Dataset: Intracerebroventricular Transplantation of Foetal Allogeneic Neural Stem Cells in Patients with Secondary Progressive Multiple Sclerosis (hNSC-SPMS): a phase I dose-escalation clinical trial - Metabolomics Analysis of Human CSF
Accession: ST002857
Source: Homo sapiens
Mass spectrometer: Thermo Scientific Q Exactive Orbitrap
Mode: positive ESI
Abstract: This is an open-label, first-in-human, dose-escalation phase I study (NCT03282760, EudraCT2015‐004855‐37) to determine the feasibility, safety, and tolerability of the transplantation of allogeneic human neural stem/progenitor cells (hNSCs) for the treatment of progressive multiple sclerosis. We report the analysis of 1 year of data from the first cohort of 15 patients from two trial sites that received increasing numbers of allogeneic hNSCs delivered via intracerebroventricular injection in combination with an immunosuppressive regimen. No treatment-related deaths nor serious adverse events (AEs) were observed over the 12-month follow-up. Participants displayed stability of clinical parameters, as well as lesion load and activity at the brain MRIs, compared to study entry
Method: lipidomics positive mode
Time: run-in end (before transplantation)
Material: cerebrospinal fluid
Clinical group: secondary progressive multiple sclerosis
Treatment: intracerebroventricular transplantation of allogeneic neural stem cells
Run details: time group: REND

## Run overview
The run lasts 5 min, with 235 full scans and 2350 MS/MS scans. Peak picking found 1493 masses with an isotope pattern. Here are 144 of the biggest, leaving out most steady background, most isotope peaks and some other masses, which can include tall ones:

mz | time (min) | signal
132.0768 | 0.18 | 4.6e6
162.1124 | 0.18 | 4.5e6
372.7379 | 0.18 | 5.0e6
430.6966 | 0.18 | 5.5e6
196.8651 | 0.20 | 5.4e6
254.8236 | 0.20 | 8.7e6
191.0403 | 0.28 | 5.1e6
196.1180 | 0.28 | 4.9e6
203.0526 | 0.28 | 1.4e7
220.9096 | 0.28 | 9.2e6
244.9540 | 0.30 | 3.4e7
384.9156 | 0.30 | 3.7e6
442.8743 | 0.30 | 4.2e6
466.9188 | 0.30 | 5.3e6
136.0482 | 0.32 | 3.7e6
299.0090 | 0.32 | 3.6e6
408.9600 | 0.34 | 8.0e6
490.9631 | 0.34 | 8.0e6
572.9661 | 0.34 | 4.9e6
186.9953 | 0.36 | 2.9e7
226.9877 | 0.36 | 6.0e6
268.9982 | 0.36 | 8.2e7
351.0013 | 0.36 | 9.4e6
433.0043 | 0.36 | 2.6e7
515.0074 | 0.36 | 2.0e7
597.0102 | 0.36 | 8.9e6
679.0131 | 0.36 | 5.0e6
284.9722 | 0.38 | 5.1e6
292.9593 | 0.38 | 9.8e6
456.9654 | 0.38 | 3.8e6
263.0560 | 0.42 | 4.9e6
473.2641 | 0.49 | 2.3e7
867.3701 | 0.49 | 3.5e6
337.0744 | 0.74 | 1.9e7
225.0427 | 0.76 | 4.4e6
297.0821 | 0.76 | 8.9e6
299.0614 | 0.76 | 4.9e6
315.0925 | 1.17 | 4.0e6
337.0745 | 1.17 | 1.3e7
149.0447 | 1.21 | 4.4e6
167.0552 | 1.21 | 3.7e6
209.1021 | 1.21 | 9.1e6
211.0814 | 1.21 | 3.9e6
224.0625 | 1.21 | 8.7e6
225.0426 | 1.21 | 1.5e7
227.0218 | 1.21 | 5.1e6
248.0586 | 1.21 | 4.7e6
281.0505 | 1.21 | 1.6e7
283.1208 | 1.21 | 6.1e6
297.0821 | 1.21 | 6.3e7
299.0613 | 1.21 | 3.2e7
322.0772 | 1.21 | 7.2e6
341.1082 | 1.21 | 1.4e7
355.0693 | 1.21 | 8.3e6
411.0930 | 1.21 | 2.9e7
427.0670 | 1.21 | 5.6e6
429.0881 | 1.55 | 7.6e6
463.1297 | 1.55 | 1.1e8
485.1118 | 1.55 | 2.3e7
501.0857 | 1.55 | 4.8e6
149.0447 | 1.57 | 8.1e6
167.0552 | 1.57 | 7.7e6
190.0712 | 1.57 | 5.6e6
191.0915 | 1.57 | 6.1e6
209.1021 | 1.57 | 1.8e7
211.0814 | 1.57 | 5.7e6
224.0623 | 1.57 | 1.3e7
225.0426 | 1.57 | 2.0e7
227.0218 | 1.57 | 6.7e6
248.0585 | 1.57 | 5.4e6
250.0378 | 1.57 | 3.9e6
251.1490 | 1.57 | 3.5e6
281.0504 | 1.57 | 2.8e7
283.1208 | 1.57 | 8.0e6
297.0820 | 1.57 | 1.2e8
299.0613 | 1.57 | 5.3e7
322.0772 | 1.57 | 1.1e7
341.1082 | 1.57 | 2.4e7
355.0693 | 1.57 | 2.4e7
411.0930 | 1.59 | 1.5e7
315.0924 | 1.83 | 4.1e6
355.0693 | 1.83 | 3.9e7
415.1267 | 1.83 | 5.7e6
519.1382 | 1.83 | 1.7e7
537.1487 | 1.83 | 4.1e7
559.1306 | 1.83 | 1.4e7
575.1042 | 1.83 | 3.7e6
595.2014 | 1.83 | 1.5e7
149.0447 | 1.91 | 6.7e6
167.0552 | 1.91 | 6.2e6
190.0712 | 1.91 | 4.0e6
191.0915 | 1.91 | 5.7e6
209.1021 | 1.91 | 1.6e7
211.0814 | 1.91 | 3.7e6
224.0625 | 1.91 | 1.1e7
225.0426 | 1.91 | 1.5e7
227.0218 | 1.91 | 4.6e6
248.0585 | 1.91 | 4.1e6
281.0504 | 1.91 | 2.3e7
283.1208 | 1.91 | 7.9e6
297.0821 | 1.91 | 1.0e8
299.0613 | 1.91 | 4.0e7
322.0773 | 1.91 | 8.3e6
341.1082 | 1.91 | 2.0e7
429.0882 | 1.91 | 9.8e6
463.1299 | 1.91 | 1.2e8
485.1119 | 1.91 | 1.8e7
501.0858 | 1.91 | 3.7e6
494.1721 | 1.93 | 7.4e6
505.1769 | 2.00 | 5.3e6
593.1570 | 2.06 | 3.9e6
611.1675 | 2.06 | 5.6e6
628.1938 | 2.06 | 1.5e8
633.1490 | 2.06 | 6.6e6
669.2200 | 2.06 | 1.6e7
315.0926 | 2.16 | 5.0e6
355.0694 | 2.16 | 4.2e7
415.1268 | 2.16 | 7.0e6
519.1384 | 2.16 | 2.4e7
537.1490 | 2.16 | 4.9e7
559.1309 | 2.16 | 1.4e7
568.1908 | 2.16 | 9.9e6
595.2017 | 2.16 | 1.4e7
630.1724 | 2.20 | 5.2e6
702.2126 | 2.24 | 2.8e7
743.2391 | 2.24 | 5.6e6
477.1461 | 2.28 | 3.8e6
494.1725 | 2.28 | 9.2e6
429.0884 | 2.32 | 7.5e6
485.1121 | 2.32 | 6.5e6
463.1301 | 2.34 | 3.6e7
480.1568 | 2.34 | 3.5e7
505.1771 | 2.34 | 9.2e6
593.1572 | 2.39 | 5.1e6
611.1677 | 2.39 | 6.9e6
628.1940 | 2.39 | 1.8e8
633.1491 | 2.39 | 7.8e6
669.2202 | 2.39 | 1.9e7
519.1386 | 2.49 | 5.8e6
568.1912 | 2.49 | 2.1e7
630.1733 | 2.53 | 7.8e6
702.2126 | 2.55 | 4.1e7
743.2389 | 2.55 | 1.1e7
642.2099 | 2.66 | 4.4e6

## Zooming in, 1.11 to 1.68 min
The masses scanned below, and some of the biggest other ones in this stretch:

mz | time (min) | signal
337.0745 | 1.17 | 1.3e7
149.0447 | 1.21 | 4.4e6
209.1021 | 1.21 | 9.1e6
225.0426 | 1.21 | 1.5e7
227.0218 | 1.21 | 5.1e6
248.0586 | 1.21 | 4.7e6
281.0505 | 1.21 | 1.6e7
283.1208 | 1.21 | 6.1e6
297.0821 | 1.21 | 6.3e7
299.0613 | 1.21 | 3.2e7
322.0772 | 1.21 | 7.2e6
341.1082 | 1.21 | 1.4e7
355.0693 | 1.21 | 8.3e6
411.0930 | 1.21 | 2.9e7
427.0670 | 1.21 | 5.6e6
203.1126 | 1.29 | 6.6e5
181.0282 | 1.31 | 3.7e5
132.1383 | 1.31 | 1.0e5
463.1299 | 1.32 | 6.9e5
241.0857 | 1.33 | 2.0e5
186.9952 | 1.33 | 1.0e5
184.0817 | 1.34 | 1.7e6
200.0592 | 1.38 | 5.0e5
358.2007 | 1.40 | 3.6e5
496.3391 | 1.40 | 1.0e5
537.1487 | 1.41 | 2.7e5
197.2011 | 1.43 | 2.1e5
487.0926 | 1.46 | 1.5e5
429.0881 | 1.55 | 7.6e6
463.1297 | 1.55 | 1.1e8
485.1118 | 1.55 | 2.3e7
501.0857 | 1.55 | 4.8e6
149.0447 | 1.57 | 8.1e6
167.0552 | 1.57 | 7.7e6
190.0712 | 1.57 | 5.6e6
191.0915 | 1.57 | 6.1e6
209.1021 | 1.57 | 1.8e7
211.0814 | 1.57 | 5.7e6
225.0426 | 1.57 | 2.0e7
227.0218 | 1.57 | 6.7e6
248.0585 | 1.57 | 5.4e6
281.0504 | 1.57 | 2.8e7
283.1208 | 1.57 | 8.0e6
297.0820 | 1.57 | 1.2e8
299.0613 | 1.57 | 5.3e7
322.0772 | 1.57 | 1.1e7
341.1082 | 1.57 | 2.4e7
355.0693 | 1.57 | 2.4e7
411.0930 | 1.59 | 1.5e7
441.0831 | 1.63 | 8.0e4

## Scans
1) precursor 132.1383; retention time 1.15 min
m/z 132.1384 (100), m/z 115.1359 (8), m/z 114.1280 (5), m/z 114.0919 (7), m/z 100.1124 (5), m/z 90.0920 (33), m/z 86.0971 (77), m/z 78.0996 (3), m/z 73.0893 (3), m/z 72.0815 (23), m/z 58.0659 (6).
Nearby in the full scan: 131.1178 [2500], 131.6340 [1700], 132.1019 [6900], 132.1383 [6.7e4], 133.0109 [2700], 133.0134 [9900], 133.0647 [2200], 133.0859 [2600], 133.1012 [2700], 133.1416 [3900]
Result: Ion formula C7H18NO+; adduct and structure open. Likely class: Organonitrogen compounds.
Fragment ions: m/z 58.0659 C3H8N+ loss of C4H10O; m/z 72.0815 C4H10N+ loss of C3H8O; m/z 86.0971 C5H12N+ loss of C2H6O; m/z 90.0920 C4H12NO+ loss of C3H6; m/z 100.1124 C6H14N+ loss of CH4O; m/z 114.1280 C7H16N+ loss of H2O; m/z 132.1384 C7H18NO+ (precursor)

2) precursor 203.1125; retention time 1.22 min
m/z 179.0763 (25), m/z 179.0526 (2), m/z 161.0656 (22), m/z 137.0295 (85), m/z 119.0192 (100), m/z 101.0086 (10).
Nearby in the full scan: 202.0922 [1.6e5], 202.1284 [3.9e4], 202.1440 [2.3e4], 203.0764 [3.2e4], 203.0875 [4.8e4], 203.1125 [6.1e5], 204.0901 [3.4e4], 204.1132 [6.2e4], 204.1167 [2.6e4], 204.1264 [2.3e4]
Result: Likely magnesium adduct ion: MgC8H19O4+.

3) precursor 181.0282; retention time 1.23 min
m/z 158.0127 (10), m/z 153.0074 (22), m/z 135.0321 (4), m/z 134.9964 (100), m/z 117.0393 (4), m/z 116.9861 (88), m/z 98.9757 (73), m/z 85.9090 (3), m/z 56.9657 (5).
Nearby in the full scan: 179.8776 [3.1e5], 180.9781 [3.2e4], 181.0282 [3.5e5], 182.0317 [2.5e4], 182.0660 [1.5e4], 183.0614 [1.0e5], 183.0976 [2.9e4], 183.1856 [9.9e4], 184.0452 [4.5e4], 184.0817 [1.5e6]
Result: Likely calcium adduct ion: CaC6H9N2O2+.

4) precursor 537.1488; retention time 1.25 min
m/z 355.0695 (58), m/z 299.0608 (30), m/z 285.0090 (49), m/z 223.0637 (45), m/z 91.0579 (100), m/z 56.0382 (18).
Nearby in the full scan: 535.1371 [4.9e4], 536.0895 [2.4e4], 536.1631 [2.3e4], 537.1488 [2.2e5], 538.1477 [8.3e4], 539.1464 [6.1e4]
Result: Reads as siloxane background ion.

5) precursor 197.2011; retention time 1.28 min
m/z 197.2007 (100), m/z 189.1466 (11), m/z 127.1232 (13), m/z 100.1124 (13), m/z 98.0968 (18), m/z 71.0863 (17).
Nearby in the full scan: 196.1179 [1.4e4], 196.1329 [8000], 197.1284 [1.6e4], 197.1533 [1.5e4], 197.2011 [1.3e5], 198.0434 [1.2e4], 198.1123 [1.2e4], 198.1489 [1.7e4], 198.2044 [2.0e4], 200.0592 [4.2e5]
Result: Ion formula C12H25N2+; adduct and structure open.
Fragment ions: m/z 71.0863 C5H11+; m/z 98.0968 C6H12N+ loss of C6H13N; m/z 100.1124 C6H14N+ loss of C6H11N; m/z 127.1232 C7H15N2+ loss of C5H10; m/z 197.2007 C12H25N2+ (precursor)

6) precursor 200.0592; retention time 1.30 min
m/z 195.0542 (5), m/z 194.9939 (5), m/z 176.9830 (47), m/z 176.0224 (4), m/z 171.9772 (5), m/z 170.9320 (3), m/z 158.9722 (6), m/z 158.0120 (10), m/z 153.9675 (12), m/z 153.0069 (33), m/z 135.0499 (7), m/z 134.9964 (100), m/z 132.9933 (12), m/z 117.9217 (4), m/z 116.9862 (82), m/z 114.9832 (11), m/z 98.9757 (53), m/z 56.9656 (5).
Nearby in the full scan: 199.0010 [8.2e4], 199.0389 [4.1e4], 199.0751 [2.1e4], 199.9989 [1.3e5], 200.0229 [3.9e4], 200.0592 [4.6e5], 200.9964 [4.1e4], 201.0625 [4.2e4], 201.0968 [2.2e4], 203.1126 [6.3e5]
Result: Likely calcium adduct ion: CaC8H13N2Na+.

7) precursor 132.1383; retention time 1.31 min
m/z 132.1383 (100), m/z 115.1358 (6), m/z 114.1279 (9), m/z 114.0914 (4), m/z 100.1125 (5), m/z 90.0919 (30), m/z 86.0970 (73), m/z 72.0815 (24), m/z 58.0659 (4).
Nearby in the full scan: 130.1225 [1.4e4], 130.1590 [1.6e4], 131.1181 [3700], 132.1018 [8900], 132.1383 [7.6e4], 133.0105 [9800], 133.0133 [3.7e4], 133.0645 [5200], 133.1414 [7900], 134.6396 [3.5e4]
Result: Ion C7H18NO+, likely [M+H]+ of C7H17NO; structure open. Likely class: Organonitrogen compounds.
Chance of each structure for C7H17NO [M+H]+: N-methyl-N-propylpropan-1-amine oxide, CCC[N+](C)([O-])CCC (in silico) (0.13); none of these (0.87)
Fragment ions: m/z 58.0659 C3H8N+ loss of C4H10O; m/z 72.0815 C4H10N+ loss of C3H8O; m/z 86.0970 C5H12N+ loss of C2H6O; m/z 90.0919 C4H12NO+ loss of C3H6; m/z 100.1125 C6H14N+ loss of CH4O; m/z 114.1279 C7H16N+ loss of H2O; m/z 132.1383 C7H18NO+ (precursor)

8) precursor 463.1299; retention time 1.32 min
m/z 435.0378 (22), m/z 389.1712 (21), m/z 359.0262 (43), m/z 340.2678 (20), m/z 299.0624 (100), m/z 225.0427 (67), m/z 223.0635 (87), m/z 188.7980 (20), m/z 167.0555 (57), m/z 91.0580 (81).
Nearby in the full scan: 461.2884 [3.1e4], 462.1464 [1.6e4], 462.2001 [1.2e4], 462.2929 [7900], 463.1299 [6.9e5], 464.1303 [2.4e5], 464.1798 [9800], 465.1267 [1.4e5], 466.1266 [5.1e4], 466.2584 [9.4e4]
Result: Reads as siloxane background ion.

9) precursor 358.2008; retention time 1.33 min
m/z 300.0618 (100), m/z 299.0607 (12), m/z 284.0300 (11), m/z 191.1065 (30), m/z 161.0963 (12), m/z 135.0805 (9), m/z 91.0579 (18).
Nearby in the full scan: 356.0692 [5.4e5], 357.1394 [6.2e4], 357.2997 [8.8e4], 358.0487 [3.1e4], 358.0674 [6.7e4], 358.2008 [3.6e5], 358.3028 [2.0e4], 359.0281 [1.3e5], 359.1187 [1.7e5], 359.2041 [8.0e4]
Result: Tentative composition C21H28NO4+. Some main peaks are unassigned, so the spectrum may be mixed.

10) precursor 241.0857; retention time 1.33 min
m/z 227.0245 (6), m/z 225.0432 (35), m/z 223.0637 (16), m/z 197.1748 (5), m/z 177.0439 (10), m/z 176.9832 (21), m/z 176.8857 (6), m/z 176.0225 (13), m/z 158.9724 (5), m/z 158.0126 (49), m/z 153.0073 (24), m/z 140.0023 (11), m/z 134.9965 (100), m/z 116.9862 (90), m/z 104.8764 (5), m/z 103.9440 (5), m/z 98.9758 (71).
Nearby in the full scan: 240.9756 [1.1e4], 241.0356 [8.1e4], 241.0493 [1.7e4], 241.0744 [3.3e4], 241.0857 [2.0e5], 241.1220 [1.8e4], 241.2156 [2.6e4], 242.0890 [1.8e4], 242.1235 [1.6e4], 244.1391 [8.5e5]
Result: Likely calcium adduct ion: CaC9H17N2O3+. The spectrum may be mixed.

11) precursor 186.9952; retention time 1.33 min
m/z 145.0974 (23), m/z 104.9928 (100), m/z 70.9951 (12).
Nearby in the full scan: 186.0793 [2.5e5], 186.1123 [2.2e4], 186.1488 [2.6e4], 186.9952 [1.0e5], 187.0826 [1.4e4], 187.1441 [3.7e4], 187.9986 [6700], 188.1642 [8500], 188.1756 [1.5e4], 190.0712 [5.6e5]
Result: Tentative composition C10H4O2P+. May be an in-source fragment. Some main peaks are unassigned, so the spectrum may be mixed.

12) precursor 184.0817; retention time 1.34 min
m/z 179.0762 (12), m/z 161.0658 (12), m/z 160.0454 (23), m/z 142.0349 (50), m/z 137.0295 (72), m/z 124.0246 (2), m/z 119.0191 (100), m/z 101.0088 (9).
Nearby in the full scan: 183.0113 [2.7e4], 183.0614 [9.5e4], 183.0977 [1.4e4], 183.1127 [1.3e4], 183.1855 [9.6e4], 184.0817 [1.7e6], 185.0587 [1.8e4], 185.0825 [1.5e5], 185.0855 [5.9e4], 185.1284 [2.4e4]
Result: Likely magnesium adduct ion: MgC7H14NO3+.

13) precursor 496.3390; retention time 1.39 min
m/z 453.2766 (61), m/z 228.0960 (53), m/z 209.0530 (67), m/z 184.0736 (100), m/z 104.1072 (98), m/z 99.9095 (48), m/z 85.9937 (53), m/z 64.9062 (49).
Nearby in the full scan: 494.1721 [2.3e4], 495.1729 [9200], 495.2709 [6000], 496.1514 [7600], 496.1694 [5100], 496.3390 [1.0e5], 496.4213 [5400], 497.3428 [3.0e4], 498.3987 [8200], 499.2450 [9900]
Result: Fragments are those of a lysophosphatidylcholine. Mass fits LPC 16:0, C24H50NO7P, as [M+H]+.
Fragment ions: m/z 104.1072 C5H14NO+; m/z 184.0736 C5H15NO4P+

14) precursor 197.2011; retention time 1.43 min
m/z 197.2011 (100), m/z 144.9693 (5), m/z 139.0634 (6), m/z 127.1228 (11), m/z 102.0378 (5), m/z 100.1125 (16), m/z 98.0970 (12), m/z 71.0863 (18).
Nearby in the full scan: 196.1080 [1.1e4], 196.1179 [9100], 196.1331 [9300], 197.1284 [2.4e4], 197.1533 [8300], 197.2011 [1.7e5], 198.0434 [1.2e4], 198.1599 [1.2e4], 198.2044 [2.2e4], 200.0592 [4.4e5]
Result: Ion formula C12H25N2+; adduct and structure open.
Fragment ions: m/z 71.0863 C5H11+; m/z 98.0970 C6H12N+ loss of C6H13N; m/z 100.1125 C6H14N+ loss of C6H11N; m/z 127.1228 C7H15N2+ loss of C5H10; m/z 197.2011 C12H25N2+ (precursor)

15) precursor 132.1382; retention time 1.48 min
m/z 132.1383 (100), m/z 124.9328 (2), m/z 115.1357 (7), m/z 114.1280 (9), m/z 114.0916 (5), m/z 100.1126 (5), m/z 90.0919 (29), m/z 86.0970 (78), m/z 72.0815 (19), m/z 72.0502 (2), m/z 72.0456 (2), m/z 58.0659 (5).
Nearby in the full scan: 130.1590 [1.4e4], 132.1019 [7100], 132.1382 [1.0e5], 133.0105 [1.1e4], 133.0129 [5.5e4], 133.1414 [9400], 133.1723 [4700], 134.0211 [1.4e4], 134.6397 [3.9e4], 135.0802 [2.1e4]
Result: Ion C7H18NO+, likely [M+H]+ of C7H17NO; structure open. Likely class: Organonitrogen compounds.
Chance of each structure for C7H17NO [M+H]+: N-methyl-N-propylpropan-1-amine oxide, CCC[N+](C)([O-])CCC (in silico) (0.13); none of these (0.87)
Fragment ions: m/z 58.0659 C3H8N+ loss of C4H10O; m/z 72.0815 C4H10N+ loss of C3H8O; m/z 86.0970 C5H12N+ loss of C2H6O; m/z 90.0919 C4H12NO+ loss of C3H6; m/z 100.1126 C6H14N+ loss of CH4O; m/z 114.1280 C7H16N+ loss of H2O; m/z 132.1383 C7H18NO+ (precursor)

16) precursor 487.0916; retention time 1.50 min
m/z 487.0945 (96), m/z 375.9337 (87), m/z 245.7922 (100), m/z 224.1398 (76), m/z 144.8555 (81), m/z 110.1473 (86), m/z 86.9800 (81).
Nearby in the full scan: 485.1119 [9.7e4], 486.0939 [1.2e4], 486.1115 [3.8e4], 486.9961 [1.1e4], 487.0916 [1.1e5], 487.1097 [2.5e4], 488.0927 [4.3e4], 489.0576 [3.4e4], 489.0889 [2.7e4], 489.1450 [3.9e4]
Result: Reads as inorganic or metal-containing ion.

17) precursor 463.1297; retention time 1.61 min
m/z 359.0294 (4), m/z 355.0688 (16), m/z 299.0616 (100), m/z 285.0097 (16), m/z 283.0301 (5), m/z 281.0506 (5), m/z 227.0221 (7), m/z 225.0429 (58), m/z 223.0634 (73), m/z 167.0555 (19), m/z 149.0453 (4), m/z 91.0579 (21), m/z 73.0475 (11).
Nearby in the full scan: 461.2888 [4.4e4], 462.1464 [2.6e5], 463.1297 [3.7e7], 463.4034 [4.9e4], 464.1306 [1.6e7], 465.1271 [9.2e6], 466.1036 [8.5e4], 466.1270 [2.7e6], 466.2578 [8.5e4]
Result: Reads as siloxane background ion.

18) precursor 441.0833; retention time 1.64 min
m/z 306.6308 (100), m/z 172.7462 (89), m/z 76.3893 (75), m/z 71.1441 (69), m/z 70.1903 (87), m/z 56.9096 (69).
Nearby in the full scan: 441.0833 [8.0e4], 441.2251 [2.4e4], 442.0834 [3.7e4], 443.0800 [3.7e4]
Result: Tentative composition C21H19KN2NaO5+. Another ion of the same compound would help confirm this. Some main peaks are unassigned, so the spectrum may be mixed.

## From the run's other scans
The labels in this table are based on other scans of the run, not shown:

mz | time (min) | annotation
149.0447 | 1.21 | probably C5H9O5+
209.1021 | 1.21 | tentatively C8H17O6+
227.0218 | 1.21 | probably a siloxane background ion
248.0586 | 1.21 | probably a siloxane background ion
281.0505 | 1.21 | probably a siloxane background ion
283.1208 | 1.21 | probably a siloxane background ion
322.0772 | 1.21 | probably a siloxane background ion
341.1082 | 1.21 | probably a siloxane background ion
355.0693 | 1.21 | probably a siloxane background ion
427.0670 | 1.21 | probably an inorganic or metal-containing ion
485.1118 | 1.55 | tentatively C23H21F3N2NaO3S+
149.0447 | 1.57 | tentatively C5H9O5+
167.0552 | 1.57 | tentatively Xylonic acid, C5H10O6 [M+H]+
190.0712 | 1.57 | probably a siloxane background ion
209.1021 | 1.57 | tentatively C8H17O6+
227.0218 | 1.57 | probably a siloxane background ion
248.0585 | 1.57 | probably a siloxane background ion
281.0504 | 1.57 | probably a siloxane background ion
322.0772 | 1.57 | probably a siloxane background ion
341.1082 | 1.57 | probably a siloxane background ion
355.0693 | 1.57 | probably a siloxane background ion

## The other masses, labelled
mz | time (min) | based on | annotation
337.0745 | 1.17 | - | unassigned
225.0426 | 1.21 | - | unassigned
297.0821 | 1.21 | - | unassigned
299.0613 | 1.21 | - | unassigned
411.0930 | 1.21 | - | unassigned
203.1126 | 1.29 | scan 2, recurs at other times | probably a magnesium adduct ion (perhaps background, or a peak's tail)
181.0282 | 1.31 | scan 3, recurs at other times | probably a calcium adduct ion (perhaps background, or a peak's tail)
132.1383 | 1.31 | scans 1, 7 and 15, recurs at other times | probably C7H17NO [M+H]+ (perhaps background, or a peak's tail)
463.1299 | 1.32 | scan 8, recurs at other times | probably a siloxane background ion (perhaps background, or a peak's tail)
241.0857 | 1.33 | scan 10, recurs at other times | probably a calcium adduct ion (perhaps background, or a peak's tail)
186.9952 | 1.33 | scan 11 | tentatively C10H4O2P+ (the spectrum may be mixed)
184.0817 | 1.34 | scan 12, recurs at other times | probably a magnesium adduct ion (perhaps background, or a peak's tail)
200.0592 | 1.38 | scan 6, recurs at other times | probably a calcium adduct ion (perhaps background, or a peak's tail)
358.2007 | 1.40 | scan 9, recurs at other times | tentatively C21H28NO4+ (the spectrum may be mixed) (perhaps background, or a peak's tail)
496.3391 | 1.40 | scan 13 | LPC 16:0, C24H50NO7P [M+H]+
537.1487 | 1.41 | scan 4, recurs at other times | probably a siloxane background ion (perhaps background, or a peak's tail)
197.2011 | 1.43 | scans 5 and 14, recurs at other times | C12H25N2+ (perhaps background, or a peak's tail)
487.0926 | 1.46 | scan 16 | probably an inorganic or metal-containing ion
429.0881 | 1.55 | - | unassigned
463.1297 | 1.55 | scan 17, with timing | probably [M+H]+ of the molecule that gives 485.1118 (tentatively C23H21F3N2O3S)
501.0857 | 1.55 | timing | probably [M+K]+ of the molecule that gives 485.1118 (tentatively C23H21F3N2O3S)
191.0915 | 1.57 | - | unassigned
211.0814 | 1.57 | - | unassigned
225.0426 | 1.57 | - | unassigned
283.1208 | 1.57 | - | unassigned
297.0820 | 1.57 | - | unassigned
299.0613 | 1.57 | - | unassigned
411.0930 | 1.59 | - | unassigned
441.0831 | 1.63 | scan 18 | tentatively C21H19KN2NaO5+ (the spectrum may be mixed)

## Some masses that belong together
- At 1.55 min, 3 masses probably come from one molecule, C23H21F3N2O3S: 485.1118 [M+Na]+, 463.1297 [M+H]+ and 501.0857 [M+K]+.